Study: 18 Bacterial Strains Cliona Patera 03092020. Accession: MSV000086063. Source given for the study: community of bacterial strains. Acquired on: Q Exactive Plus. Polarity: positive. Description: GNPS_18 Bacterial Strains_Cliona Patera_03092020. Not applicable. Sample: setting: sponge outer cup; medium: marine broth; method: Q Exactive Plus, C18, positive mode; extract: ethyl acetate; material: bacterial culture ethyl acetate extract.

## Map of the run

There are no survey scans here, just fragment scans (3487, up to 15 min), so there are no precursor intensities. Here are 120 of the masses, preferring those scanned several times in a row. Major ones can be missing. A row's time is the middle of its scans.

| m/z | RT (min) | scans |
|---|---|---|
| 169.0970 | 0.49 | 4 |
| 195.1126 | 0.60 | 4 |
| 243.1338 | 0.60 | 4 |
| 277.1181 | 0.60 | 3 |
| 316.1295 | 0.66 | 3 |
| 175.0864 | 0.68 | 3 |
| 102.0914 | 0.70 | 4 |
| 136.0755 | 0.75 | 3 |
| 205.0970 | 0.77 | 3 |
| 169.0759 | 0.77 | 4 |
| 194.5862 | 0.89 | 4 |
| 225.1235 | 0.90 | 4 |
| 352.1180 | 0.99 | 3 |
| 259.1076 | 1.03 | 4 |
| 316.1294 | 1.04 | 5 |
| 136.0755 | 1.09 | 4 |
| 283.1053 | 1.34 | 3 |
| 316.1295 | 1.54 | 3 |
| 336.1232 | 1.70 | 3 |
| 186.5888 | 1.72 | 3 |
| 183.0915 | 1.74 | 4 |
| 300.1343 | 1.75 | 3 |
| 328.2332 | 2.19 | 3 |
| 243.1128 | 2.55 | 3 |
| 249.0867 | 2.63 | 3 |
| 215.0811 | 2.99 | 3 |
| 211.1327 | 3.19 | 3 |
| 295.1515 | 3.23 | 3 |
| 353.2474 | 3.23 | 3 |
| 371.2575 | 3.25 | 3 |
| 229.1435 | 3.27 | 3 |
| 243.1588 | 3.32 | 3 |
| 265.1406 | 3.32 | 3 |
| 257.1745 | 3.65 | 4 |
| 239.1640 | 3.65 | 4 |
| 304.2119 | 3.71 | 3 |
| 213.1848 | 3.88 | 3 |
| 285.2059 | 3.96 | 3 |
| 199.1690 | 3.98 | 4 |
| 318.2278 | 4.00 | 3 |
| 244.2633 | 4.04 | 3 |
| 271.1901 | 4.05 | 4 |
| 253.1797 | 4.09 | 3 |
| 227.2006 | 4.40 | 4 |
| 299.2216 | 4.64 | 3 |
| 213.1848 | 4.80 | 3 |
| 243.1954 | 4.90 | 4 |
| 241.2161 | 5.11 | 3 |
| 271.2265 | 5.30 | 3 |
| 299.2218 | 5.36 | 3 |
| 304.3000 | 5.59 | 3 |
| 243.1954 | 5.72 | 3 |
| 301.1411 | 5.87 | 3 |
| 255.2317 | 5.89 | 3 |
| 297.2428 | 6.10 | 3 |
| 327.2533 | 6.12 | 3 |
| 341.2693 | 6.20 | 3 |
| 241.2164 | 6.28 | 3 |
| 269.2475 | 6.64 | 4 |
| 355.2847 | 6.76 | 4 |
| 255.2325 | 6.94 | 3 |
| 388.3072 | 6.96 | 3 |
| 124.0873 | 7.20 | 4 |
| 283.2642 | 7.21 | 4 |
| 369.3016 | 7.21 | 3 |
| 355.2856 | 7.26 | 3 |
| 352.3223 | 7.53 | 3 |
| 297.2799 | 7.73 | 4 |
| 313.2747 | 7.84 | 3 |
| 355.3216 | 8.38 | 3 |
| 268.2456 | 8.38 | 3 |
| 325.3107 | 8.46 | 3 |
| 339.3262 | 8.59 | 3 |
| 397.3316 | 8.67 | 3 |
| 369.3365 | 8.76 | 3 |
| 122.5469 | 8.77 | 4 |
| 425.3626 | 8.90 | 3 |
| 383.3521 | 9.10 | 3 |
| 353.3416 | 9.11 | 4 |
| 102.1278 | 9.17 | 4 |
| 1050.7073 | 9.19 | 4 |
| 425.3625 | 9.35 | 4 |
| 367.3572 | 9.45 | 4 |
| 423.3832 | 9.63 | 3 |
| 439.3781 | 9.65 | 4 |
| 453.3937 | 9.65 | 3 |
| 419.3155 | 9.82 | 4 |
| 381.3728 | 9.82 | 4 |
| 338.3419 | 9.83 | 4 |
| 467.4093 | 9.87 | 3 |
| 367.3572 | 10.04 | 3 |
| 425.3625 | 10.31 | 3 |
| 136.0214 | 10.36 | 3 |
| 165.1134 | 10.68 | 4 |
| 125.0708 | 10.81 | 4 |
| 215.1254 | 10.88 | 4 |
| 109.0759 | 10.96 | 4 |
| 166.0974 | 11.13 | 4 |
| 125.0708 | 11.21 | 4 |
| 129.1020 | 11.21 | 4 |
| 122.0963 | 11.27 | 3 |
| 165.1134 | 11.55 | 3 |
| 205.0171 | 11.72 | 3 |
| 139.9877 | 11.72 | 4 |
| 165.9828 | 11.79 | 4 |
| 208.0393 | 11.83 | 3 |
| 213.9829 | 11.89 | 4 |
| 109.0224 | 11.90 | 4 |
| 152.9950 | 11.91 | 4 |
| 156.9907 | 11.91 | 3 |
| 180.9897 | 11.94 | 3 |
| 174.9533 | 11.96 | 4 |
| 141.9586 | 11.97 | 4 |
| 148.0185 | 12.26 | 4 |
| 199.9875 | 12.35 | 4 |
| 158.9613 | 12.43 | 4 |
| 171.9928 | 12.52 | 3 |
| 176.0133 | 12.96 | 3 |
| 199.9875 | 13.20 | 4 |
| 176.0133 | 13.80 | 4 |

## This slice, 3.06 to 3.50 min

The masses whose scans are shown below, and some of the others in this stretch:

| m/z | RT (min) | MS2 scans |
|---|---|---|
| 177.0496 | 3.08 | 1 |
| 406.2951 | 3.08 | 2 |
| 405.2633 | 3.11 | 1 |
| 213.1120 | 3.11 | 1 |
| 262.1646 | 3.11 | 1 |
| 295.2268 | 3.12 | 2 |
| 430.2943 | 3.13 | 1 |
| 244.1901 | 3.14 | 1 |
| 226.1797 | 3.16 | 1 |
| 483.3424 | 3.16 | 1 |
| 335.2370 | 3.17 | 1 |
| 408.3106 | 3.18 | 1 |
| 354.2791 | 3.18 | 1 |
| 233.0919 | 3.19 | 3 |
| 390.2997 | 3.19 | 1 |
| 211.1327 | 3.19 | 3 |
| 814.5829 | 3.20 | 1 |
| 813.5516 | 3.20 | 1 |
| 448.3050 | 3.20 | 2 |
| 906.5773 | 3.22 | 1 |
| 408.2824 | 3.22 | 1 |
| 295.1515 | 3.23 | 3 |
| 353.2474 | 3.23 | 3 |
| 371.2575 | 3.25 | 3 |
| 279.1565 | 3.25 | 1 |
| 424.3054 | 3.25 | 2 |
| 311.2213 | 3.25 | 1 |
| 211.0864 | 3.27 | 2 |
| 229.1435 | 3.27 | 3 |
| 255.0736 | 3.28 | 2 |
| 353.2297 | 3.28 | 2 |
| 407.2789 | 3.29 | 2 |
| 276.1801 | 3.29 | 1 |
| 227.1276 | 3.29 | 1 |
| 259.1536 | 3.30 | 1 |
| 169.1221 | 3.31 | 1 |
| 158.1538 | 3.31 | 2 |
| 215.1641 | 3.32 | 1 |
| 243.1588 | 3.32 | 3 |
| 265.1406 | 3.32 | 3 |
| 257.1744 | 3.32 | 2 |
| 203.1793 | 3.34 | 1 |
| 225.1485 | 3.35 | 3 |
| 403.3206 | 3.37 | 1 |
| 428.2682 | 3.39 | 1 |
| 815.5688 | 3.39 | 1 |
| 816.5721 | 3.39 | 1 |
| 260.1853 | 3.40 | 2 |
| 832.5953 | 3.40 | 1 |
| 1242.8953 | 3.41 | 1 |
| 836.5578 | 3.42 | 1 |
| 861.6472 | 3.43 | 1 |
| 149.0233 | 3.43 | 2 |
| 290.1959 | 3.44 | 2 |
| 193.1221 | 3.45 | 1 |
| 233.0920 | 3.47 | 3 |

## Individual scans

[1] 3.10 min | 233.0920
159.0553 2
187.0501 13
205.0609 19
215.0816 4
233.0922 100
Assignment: nalidixic acid, CCn1cc(C(=O)O)c(=O)c2ccc(C)nc21; C12H12N2O3, [M+H]+. No standard was run.
Annotated peaks:
- 233.0922 = precursor
- 215.0816 = C12H11N2O2+
- 205.0609 = C10H9N2O3+
- 187.0501 = C10H7N2O2+
- 159.0553 = C9H7N2O+
Candidates for C12H12N2O3 [M+H]+, with the chance of each:
- 93% nalidixic acid, CCn1cc(C(=O)O)c(=O)c2ccc(C)nc21
- 7% none of these

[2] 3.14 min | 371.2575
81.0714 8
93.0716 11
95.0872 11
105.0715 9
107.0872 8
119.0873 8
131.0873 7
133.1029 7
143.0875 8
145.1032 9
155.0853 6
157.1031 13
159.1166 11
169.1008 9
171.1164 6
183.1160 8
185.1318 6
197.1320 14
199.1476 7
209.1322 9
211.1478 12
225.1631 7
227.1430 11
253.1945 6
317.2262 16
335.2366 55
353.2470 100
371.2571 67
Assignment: Ion formula C24H35O3+; adduct and structure open. Class: Steroids and steroid derivatives. Possibly formed in the source.
Annotated peaks:
- 371.2571 = precursor
- 353.2470 = C24H33O2+
- 335.2366 = C24H31O+
- 317.2262 = C24H29+
- 253.1945 = C19H25+
- 227.1430 = C16H19O+
- 225.1631 = C17H21+
- 211.1478 = C16H19+
- 209.1322 = C16H17+
- 199.1476 = C15H19+
- 197.1320 = C15H17+
- 185.1318 = C14H17+
- 183.1160 = C14H15+
- 171.1164 = C13H15+
- 169.1008 = C13H13+
- 159.1166 = C12H15+
- 155.0853 = C12H11+

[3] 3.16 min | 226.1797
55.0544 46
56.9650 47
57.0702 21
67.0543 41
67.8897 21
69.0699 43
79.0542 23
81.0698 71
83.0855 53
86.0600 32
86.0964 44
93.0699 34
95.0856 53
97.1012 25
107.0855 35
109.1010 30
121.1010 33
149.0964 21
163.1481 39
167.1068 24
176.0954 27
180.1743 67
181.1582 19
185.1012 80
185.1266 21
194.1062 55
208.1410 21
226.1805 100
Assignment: Ion formula C13H24NO2+; adduct and structure open.
Annotated peaks:
- 226.1805 = precursor
- 181.1582 = C12H21O+
- 180.1743 = C12H22N+
- 167.1068 = C10H15O2+
- 163.1481 = C12H19+
- 149.0964 = C10H13O+
- 121.1010 = C9H13+
- 109.1010 = C8H13+
- 107.0855 = C8H11+
- 97.1012 = C7H13+
- 95.0856 = C7H11+
- 93.0699 = C7H9+
- 86.0964 = C5H12N+
- 86.0600 = C4H8NO+
- 83.0855 = C6H11+
- 81.0698 = C6H9+
- 79.0542 = C6H7+
- 69.0699 = C5H9+
- 67.0543 = C5H7+
- 57.0702 = C4H9+
- 55.0544 = C4H7+
Candidates for C13H25NO3 [M+H-H2O]+, with the chance of each:
- 11% 13-amino-13-oxotridecanoic acid, NC(=O)CCCCCCCCCCCC(=O)O (in silico)
- 89% none of these

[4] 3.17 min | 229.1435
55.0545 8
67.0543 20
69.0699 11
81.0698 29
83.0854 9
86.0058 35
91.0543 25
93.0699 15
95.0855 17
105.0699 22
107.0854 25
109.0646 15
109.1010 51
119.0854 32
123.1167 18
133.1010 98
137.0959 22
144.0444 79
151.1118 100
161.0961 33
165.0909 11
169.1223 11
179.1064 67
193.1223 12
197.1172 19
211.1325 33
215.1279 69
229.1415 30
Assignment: C12H21O4+; most likely C12H20O4 as [M+H]+. No structure assigned.
Annotated peaks:
- 229.1415 = precursor
- 215.1279 = C11H19O4+
- 211.1325 = C12H19O3+
- 197.1172 = C11H17O3+
- 193.1223 = C12H17O2+
- 179.1064 = C11H15O2+
- 169.1223 = C10H17O2+
- 165.0909 = C10H13O2+
- 161.0961 = C11H13O+
- 151.1118 = C10H15O+
- 137.0959 = C9H13O+
- 133.1010 = C10H13+
- 123.1167 = C9H15+
- 119.0854 = C9H11+
- 109.1010 = C8H13+
- 109.0646 = C7H9O+
- 107.0854 = C8H11+
- 105.0699 = C8H9+
- 95.0855 = C7H11+
- 93.0699 = C7H9+
- 91.0543 = C7H7+
- 83.0854 = C6H11+
- 81.0698 = C6H9+
- 69.0699 = C5H9+
- 67.0543 = C5H7+
- 55.0545 = C4H7+

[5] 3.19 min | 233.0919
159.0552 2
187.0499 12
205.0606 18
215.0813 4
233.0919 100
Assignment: nalidixic acid, CCn1cc(C(=O)O)c(=O)c2ccc(C)nc21; C12H12N2O3, [M+H]+. No standard was run. Class: Diazanaphthalenes.
Annotated peaks:
- 233.0919 = precursor
- 215.0813 = C12H11N2O2+
- 205.0606 = C10H9N2O3+
- 187.0499 = C10H7N2O2+
- 159.0552 = C9H7N2O+
Candidates for C12H12N2O3 [M+H]+, with the chance of each:
- 93% nalidixic acid, CCn1cc(C(=O)O)c(=O)c2ccc(C)nc21
- 7% none of these

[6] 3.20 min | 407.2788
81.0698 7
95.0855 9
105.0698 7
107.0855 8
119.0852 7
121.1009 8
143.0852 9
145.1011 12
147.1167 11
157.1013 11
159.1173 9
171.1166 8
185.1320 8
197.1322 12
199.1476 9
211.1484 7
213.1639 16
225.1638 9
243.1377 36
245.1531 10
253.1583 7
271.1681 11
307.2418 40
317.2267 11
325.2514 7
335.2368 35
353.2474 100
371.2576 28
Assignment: [M+H]+ of 3-alpha-7-beta-12-keto (C24H38O5); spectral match. CC(CCC(=O)O)C1CCC2C3C(O)CC4CC(O)CCC4(C)C3CC(=O)C12C.
Annotated peaks:
- 371.2576 = C24H35O3+
- 353.2474 = C24H33O2+
- 335.2368 = C24H31O+
- 325.2514 = C23H33O+
- 317.2267 = C24H29+
- 307.2418 = C23H31+
- 245.1531 = C16H21O2+
- 213.1639 = C16H21+
- 211.1484 = C16H19+
- 199.1476 = C15H19+
- 197.1322 = C15H17+
- 185.1320 = C14H17+
- 171.1166 = C13H15+
- 159.1173 = C12H15+
- 157.1013 = C12H13+
- 147.1167 = C11H15+
- 145.1011 = C11H13+
- 143.0852 = C11H11+
- 121.1009 = C9H13+
- 119.0852 = C9H11+
- 107.0855 = C8H11+
- 105.0698 = C8H9+
- 95.0855 = C7H11+
- 81.0698 = C6H9+

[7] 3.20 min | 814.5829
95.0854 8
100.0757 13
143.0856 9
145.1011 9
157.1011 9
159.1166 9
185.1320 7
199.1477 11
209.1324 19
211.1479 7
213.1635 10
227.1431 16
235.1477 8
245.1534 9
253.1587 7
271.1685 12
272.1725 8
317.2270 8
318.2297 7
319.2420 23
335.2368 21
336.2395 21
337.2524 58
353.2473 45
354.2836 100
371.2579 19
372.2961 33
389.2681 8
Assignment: Fragments with one fitting formula: 159.1166 C12H15+, 157.1011 C12H13+, 145.1011 C11H13+, 143.0856 C11H11+, 100.0757 C5H10NO+, 95.0854 C7H11+. No formula scored well. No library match.

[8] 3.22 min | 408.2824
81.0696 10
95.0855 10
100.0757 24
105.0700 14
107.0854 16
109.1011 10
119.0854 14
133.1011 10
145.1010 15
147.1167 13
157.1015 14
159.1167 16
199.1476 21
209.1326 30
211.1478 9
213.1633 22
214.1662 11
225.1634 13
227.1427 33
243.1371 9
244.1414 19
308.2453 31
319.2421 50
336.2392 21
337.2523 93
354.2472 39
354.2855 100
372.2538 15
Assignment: Fragments with one fitting formula: 159.1167 C12H15+, 157.1015 C12H13+, 147.1167 C11H15+, 145.1010 C11H13+, 133.1011 C10H13+, 119.0854 C9H11+, 109.1011 C8H13+, 107.0854 C8H11+, 105.0700 C8H9+, 100.0757 C5H10NO+, 95.0855 C7H11+, 81.0696 C6H9+. No formula scored well. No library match.

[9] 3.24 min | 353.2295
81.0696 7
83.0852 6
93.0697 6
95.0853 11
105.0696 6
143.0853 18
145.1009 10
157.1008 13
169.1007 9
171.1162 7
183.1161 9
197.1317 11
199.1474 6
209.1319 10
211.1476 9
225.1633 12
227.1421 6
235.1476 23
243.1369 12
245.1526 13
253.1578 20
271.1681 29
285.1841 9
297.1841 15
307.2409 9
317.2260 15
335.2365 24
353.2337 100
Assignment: Fragments with one fitting formula: 171.1162 C13H15+, 169.1007 C13H13+, 157.1008 C12H13+, 145.1009 C11H13+, 143.0853 C11H11+, 105.0696 C8H9+, 95.0853 C7H11+, 93.0697 C7H9+, 83.0852 C6H11+, 81.0696 C6H9+. No formula scored well. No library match.

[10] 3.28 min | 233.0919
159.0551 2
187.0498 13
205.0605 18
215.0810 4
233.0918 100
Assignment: nalidixic acid, CCn1cc(C(=O)O)c(=O)c2ccc(C)nc21; C12H12N2O3, [M+H]+. No standard was run. Class: Diazanaphthalenes.
Annotated peaks:
- 233.0918 = precursor
- 215.0810 = C12H11N2O2+
- 205.0605 = C10H9N2O3+
- 187.0498 = C10H7N2O2+
- 159.0551 = C9H7N2O+
Candidates for C12H12N2O3 [M+H]+, with the chance of each:
- 93% nalidixic acid, CCn1cc(C(=O)O)c(=O)c2ccc(C)nc21
- 7% none of these

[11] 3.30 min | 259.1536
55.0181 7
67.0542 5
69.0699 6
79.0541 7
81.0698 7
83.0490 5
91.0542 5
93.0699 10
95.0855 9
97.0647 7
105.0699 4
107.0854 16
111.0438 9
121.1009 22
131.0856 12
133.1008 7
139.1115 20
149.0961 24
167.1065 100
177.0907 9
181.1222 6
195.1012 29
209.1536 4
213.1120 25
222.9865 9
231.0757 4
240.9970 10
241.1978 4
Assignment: [M+H]+ of C13H22O5; a weak lead is dimethyl 4-oxoundecanedioate, COC(=O)CCCCCCC(=O)CCC(=O)OC or something close to it.
Annotated peaks:
- 213.1120 = C11H17O4+
- 195.1012 = C11H15O3+
- 181.1222 = C11H17O2+
- 177.0907 = C11H13O2+
- 167.1065 = C10H15O2+
- 149.0961 = C10H13O+
- 139.1115 = C9H15O+
- 133.1008 = C10H13+
- 131.0856 = C10H11+
- 121.1009 = C9H13+
- 111.0438 = C6H7O2+
- 107.0854 = C8H11+
- 105.0699 = C8H9+
- 97.0647 = C6H9O+
- 95.0855 = C7H11+
- 93.0699 = C7H9+
- 91.0542 = C7H7+
- 83.0490 = C5H7O+
- 81.0698 = C6H9+
- 79.0541 = C6H7+
- 69.0699 = C5H9+
- 67.0542 = C5H7+
- 55.0181 = C3H3O+
Candidates for C13H22O5 [M+H]+, with the chance of each:
- 14% dimethyl 4-oxoundecanedioate, COC(=O)CCCCCCC(=O)CCC(=O)OC
- 86% none of these

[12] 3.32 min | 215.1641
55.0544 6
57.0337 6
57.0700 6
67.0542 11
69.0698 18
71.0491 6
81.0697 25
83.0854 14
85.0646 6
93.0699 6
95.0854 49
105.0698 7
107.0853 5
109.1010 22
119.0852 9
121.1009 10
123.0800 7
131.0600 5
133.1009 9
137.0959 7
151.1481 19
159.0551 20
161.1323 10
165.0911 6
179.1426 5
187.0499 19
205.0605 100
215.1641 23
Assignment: C12H23O3+; most likely C12H22O3 as [M+H]+. No structure assigned.
Annotated peaks:
- 215.1641 = precursor
- 179.1426 = C12H19O+
- 161.1323 = C12H17+
- 151.1481 = C11H19+
- 137.0959 = C9H13O+
- 133.1009 = C10H13+
- 121.1009 = C9H13+
- 119.0852 = C9H11+
- 109.1010 = C8H13+
- 107.0853 = C8H11+
- 105.0698 = C8H9+
- 95.0854 = C7H11+
- 93.0699 = C7H9+
- 85.0646 = C5H9O+
- 83.0854 = C6H11+
- 81.0697 = C6H9+
- 71.0491 = C4H7O+
- 69.0698 = C5H9+
- 67.0542 = C5H7+
- 57.0700 = C4H9+
- 57.0337 = C3H5O+
- 55.0544 = C4H7+

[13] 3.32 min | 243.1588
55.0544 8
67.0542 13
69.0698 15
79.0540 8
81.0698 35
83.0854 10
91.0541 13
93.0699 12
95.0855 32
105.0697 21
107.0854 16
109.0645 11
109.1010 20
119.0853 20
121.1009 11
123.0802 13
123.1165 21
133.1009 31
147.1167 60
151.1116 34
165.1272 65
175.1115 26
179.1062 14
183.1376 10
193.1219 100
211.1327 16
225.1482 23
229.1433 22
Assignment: Ion formula C13H23O4+; adduct and structure open.
Annotated peaks:
- 229.1433 = C12H21O4+
- 225.1482 = C13H21O3+
- 211.1327 = C12H19O3+
- 193.1219 = C12H17O2+
- 183.1376 = C11H19O2+
- 179.1062 = C11H15O2+
- 175.1115 = C12H15O+
- 165.1272 = C11H17O+
- 151.1116 = C10H15O+
- 147.1167 = C11H15+
- 133.1009 = C10H13+
- 123.1165 = C9H15+
- 123.0802 = C8H11O+
- 121.1009 = C9H13+
- 119.0853 = C9H11+
- 109.1010 = C8H13+
- 109.0645 = C7H9O+
- 107.0854 = C8H11+
- 105.0697 = C8H9+
- 95.0855 = C7H11+
- 93.0699 = C7H9+
- 91.0541 = C7H7+
- 83.0854 = C6H11+
- 81.0698 = C6H9+
- 79.0540 = C6H7+
- 69.0698 = C5H9+
- 67.0542 = C5H7+
- 55.0544 = C4H7+

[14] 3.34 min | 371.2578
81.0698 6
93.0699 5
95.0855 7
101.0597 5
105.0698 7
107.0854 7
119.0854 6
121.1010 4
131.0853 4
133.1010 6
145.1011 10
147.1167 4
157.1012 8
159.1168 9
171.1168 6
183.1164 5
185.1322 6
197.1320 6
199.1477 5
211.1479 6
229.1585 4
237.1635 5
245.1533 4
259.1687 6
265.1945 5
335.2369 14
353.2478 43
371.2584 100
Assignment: Comes out with scan 6, and together they fit one molecule, C24H38O5, as [M+H]+ there and [M+H-2H2O]+ here. That would make the ion C24H35O3+.
Annotated peaks:
- 371.2584 = precursor
- 353.2478 = C24H33O2+
- 335.2369 = C24H31O+
- 265.1945 = C20H25+
- 259.1687 = C17H23O2+
- 245.1533 = C16H21O2+
- 237.1635 = C18H21+
- 229.1585 = C16H21O+
- 211.1479 = C16H19+
- 199.1477 = C15H19+
- 197.1320 = C15H17+
- 185.1322 = C14H17+
- 183.1164 = C14H15+
- 171.1168 = C13H15+
- 159.1168 = C12H15+
- 157.1012 = C12H13+
- 147.1167 = C11H15+
- 145.1011 = C11H13+
- 133.1010 = C10H13+
- 131.0853 = C10H11+
- 121.1010 = C9H13+
- 119.0854 = C9H11+
- 107.0854 = C8H11+
- 105.0698 = C8H9+
- 101.0597 = C5H9O2+
- 95.0855 = C7H11+
- 93.0699 = C7H9+
- 81.0698 = C6H9+

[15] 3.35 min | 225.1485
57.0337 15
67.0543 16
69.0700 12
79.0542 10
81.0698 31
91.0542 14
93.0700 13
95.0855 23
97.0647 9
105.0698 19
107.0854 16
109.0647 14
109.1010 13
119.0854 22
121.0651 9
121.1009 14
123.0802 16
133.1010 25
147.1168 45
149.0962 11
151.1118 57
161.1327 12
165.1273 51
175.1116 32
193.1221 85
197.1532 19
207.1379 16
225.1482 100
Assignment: Ion formula C13H21O3+; adduct and structure open.
Annotated peaks:
- 225.1482 = precursor
- 207.1379 = C13H19O2+
- 197.1532 = C12H21O2+
- 193.1221 = C12H17O2+
- 175.1116 = C12H15O+
- 165.1273 = C11H17O+
- 161.1327 = C12H17+
- 151.1118 = C10H15O+
- 149.0962 = C10H13O+
- 147.1168 = C11H15+
- 133.1010 = C10H13+
- 123.0802 = C8H11O+
- 121.1009 = C9H13+
- 121.0651 = C8H9O+
- 119.0854 = C9H11+
- 109.1010 = C8H13+
- 109.0647 = C7H9O+
- 107.0854 = C8H11+
- 105.0698 = C8H9+
- 97.0647 = C6H9O+
- 95.0855 = C7H11+
- 93.0700 = C7H9+
- 91.0542 = C7H7+
- 81.0698 = C6H9+
- 79.0542 = C6H7+
- 69.0700 = C5H9+
- 67.0543 = C5H7+
- 57.0337 = C3H5O+

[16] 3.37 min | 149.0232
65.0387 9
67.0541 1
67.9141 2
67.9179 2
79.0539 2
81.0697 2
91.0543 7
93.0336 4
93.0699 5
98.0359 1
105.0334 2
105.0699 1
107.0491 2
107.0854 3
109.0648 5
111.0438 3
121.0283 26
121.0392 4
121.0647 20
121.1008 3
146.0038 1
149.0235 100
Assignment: Ion formula C8H5O3+; adduct and structure open. Possibly formed in the source.

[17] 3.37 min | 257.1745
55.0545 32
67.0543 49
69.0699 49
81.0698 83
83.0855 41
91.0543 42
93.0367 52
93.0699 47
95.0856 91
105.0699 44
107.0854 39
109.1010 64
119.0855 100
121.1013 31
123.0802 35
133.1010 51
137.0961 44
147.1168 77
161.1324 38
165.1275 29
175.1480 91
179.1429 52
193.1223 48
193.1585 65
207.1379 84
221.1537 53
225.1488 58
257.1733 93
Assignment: Ion formula C14H25O4+; adduct and structure open.
Annotated peaks:
- 257.1733 = precursor
- 225.1488 = C13H21O3+
- 221.1537 = C14H21O2+
- 207.1379 = C13H19O2+
- 193.1585 = C13H21O+
- 193.1223 = C12H17O2+
- 179.1429 = C12H19O+
- 175.1480 = C13H19+
- 165.1275 = C11H17O+
- 161.1324 = C12H17+
- 147.1168 = C11H15+
- 137.0961 = C9H13O+
- 133.1010 = C10H13+
- 123.0802 = C8H11O+
- 121.1013 = C9H13+
- 119.0855 = C9H11+
- 109.1010 = C8H13+
- 107.0854 = C8H11+
- 105.0699 = C8H9+
- 95.0856 = C7H11+
- 93.0699 = C7H9+
- 91.0543 = C7H7+
- 83.0855 = C6H11+
- 81.0698 = C6H9+
- 69.0699 = C5H9+
- 67.0543 = C5H7+
- 55.0545 = C4H7+

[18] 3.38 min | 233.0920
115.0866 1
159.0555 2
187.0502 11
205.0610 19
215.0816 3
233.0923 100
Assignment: nalidixic acid, CCn1cc(C(=O)O)c(=O)c2ccc(C)nc21; C12H12N2O3, [M+H]+. No standard was run. Class: Diazanaphthalenes.
Annotated peaks:
- 233.0923 = precursor
- 215.0816 = C12H11N2O2+
- 205.0610 = C10H9N2O3+
- 187.0502 = C10H7N2O2+
- 159.0555 = C9H7N2O+
Candidates for C12H12N2O3 [M+H]+, with the chance of each:
- 93% nalidixic acid, CCn1cc(C(=O)O)c(=O)c2ccc(C)nc21
- 7% none of these

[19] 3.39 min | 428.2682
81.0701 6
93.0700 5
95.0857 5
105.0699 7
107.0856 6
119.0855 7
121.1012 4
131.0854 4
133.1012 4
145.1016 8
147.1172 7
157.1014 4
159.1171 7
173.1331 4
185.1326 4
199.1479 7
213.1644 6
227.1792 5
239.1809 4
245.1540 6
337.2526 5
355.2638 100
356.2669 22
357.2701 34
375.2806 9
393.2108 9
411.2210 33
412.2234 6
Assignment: Fragments with one fitting formula: 159.1171 C12H15+, 147.1172 C11H15+, 145.1016 C11H13+, 119.0855 C9H11+, 107.0856 C8H11+, 105.0699 C8H9+, 95.0857 C7H11+, 81.0701 C6H9+. No formula scored well. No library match.

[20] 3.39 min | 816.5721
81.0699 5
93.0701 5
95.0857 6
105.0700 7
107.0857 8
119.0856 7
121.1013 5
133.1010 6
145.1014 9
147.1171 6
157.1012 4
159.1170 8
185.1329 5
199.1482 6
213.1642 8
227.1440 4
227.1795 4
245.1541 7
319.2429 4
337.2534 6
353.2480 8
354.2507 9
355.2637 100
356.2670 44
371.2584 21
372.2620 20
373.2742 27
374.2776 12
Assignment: Fragments with one fitting formula: 159.1170 C12H15+, 147.1171 C11H15+, 145.1014 C11H13+, 133.1010 C10H13+, 119.0856 C9H11+, 107.0857 C8H11+, 105.0700 C8H9+, 95.0857 C7H11+, 93.0701 C7H9+. No formula scored well. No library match.

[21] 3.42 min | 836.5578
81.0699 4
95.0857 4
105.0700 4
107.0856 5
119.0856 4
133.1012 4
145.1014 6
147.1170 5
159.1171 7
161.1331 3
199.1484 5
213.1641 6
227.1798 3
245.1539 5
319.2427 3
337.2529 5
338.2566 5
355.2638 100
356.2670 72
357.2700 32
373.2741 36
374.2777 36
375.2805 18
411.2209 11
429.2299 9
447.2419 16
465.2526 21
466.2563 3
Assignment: Fragments with one fitting formula: 159.1171 C12H15+, 145.1014 C11H13+. No formula scored well. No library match.

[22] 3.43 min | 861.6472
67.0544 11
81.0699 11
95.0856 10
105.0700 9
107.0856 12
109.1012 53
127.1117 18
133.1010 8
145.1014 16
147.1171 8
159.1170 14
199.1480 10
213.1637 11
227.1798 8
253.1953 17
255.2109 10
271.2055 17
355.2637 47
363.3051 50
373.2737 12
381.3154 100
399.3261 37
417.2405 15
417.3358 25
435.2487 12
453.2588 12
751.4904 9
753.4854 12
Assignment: Fragments with one fitting formula: 159.1170 C12H15+, 147.1171 C11H15+, 145.1014 C11H13+, 133.1010 C10H13+, 127.1117 C8H15O+, 109.1012 C8H13+, 107.0856 C8H11+, 105.0700 C8H9+, 95.0856 C7H11+, 81.0699 C6H9+, 67.0544 C5H7+. No formula scored well. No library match.

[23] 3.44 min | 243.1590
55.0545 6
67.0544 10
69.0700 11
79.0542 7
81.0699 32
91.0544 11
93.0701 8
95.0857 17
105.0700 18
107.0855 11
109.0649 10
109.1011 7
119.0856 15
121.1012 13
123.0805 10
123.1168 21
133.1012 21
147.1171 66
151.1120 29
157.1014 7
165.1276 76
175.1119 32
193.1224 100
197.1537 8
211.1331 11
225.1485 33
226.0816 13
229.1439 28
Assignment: Ion formula C13H23O4+; adduct and structure open.
Annotated peaks:
- 229.1439 = C12H21O4+
- 225.1485 = C13H21O3+
- 211.1331 = C12H19O3+
- 197.1537 = C12H21O2+
- 193.1224 = C12H17O2+
- 175.1119 = C12H15O+
- 165.1276 = C11H17O+
- 157.1014 = C12H13+
- 151.1120 = C10H15O+
- 147.1171 = C11H15+
- 133.1012 = C10H13+
- 123.1168 = C9H15+
- 123.0805 = C8H11O+
- 121.1012 = C9H13+
- 119.0856 = C9H11+
- 109.1011 = C8H13+
- 109.0649 = C7H9O+
- 107.0855 = C8H11+
- 105.0700 = C8H9+
- 95.0857 = C7H11+
- 93.0701 = C7H9+
- 91.0544 = C7H7+
- 81.0699 = C6H9+
- 79.0542 = C6H7+
- 69.0700 = C5H9+
- 67.0544 = C5H7+
- 55.0545 = C4H7+

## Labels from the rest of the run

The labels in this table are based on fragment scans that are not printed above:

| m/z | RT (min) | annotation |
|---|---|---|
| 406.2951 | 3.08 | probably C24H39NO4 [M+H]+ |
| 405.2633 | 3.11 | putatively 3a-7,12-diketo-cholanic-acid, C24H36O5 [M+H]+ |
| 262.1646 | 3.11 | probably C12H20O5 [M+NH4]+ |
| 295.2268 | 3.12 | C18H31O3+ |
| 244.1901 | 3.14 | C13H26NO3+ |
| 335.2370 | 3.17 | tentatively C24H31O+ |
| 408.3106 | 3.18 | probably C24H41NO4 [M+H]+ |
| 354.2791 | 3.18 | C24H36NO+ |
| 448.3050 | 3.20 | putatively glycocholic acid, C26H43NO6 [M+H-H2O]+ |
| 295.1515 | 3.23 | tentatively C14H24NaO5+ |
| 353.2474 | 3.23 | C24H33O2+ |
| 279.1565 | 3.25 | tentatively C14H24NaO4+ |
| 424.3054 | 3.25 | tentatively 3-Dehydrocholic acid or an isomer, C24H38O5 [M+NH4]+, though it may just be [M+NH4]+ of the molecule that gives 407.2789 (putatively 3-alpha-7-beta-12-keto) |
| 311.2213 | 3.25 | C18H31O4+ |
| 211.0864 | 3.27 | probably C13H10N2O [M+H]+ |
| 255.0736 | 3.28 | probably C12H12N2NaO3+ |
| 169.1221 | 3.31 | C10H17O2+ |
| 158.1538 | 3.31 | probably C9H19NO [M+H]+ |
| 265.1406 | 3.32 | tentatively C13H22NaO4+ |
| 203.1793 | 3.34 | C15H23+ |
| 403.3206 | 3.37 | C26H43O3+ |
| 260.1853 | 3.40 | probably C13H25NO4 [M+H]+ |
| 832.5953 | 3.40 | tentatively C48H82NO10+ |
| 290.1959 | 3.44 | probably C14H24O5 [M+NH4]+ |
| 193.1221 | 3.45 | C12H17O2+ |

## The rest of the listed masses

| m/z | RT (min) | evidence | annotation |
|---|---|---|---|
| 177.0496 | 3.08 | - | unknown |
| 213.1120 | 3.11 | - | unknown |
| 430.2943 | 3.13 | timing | probably [M+H-2H2O]+ of the molecule that gives 448.3050 (putatively glycocholic acid) |
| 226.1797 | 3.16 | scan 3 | C13H24NO2+ |
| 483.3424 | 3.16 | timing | probably [M+NH4]+ of the molecule that gives 448.3050 (putatively glycocholic acid) |
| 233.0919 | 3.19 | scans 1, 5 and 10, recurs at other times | nalidixic acid, C12H12N2O3 [M+H]+ (perhaps background, or a peak's tail) |
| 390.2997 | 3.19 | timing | probably [M+H-H2O]+ of the molecule that gives 408.3106 (C24H41NO4) |
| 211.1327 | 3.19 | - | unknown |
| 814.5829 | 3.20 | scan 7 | unknown |
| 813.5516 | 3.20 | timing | probably [2M+H]+ of the molecule that gives 407.2789 (putatively 3-alpha-7-beta-12-keto) |
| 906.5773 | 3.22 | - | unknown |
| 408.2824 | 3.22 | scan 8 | unknown |
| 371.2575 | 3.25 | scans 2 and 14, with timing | probably [M+H-2H2O]+ of the molecule that gives 407.2789 (putatively 3-alpha-7-beta-12-keto) |
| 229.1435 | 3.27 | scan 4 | probably C12H20O4 [M+H]+ |
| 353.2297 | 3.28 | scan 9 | unknown |
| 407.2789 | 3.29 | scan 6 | putatively 3-alpha-7-beta-12-keto, C24H38O5 [M+H]+ |
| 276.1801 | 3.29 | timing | probably [M+NH4]+ of the molecule that gives 259.1536 (tentatively dimethyl 4-oxoundecanedioate or an isomer) |
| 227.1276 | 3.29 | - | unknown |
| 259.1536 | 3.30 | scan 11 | tentatively dimethyl 4-oxoundecanedioate or an isomer, C13H22O5 [M+H]+ |
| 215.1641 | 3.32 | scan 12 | probably C12H22O3 [M+H]+ |
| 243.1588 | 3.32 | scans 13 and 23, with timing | probably [M+H-NH3]+ of the molecule that gives 260.1853 (C13H25NO4) |
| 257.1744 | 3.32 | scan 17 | C14H25O4+ |
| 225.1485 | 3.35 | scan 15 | C13H21O3+ |
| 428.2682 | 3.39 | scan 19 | unknown |
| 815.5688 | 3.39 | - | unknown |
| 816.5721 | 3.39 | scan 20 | unknown |
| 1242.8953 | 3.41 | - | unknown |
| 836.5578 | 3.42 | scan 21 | unknown |
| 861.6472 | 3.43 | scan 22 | unknown |
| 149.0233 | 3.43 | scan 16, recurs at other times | probably C8H5O3+ (perhaps background, or a peak's tail) |
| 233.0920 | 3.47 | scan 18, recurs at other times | nalidixic acid, C12H12N2O3 [M+H]+ (perhaps background, or a peak's tail) |

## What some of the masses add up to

- At 3.18 min, 2 masses probably come from one molecule, C24H41NO4: 408.3106 [M+H]+ and 390.2997 [M+H-H2O]+.
- At 3.20 min, 3 masses probably come from one molecule, putatively glycocholic acid (C26H43NO6): 448.3050 [M+H-H2O]+, 483.3424 [M+NH4]+ and 430.2943 [M+H-2H2O]+.
- At 3.29 min, 3 masses probably come from one molecule, putatively 3-alpha-7-beta-12-keto (C24H38O5): 407.2789 [M+H]+, 371.2575 [M+H-2H2O]+ and 813.5516 [2M+H]+.
- At 3.30 min, 2 masses probably come from one molecule, tentatively dimethyl 4-oxoundecanedioate or an isomer (C13H22O5): 259.1536 [M+H]+ and 276.1801 [M+NH4]+.
- At 3.40 min, 2 masses probably come from one molecule, C13H25NO4: 260.1853 [M+H]+ and 243.1588 [M+H-NH3]+.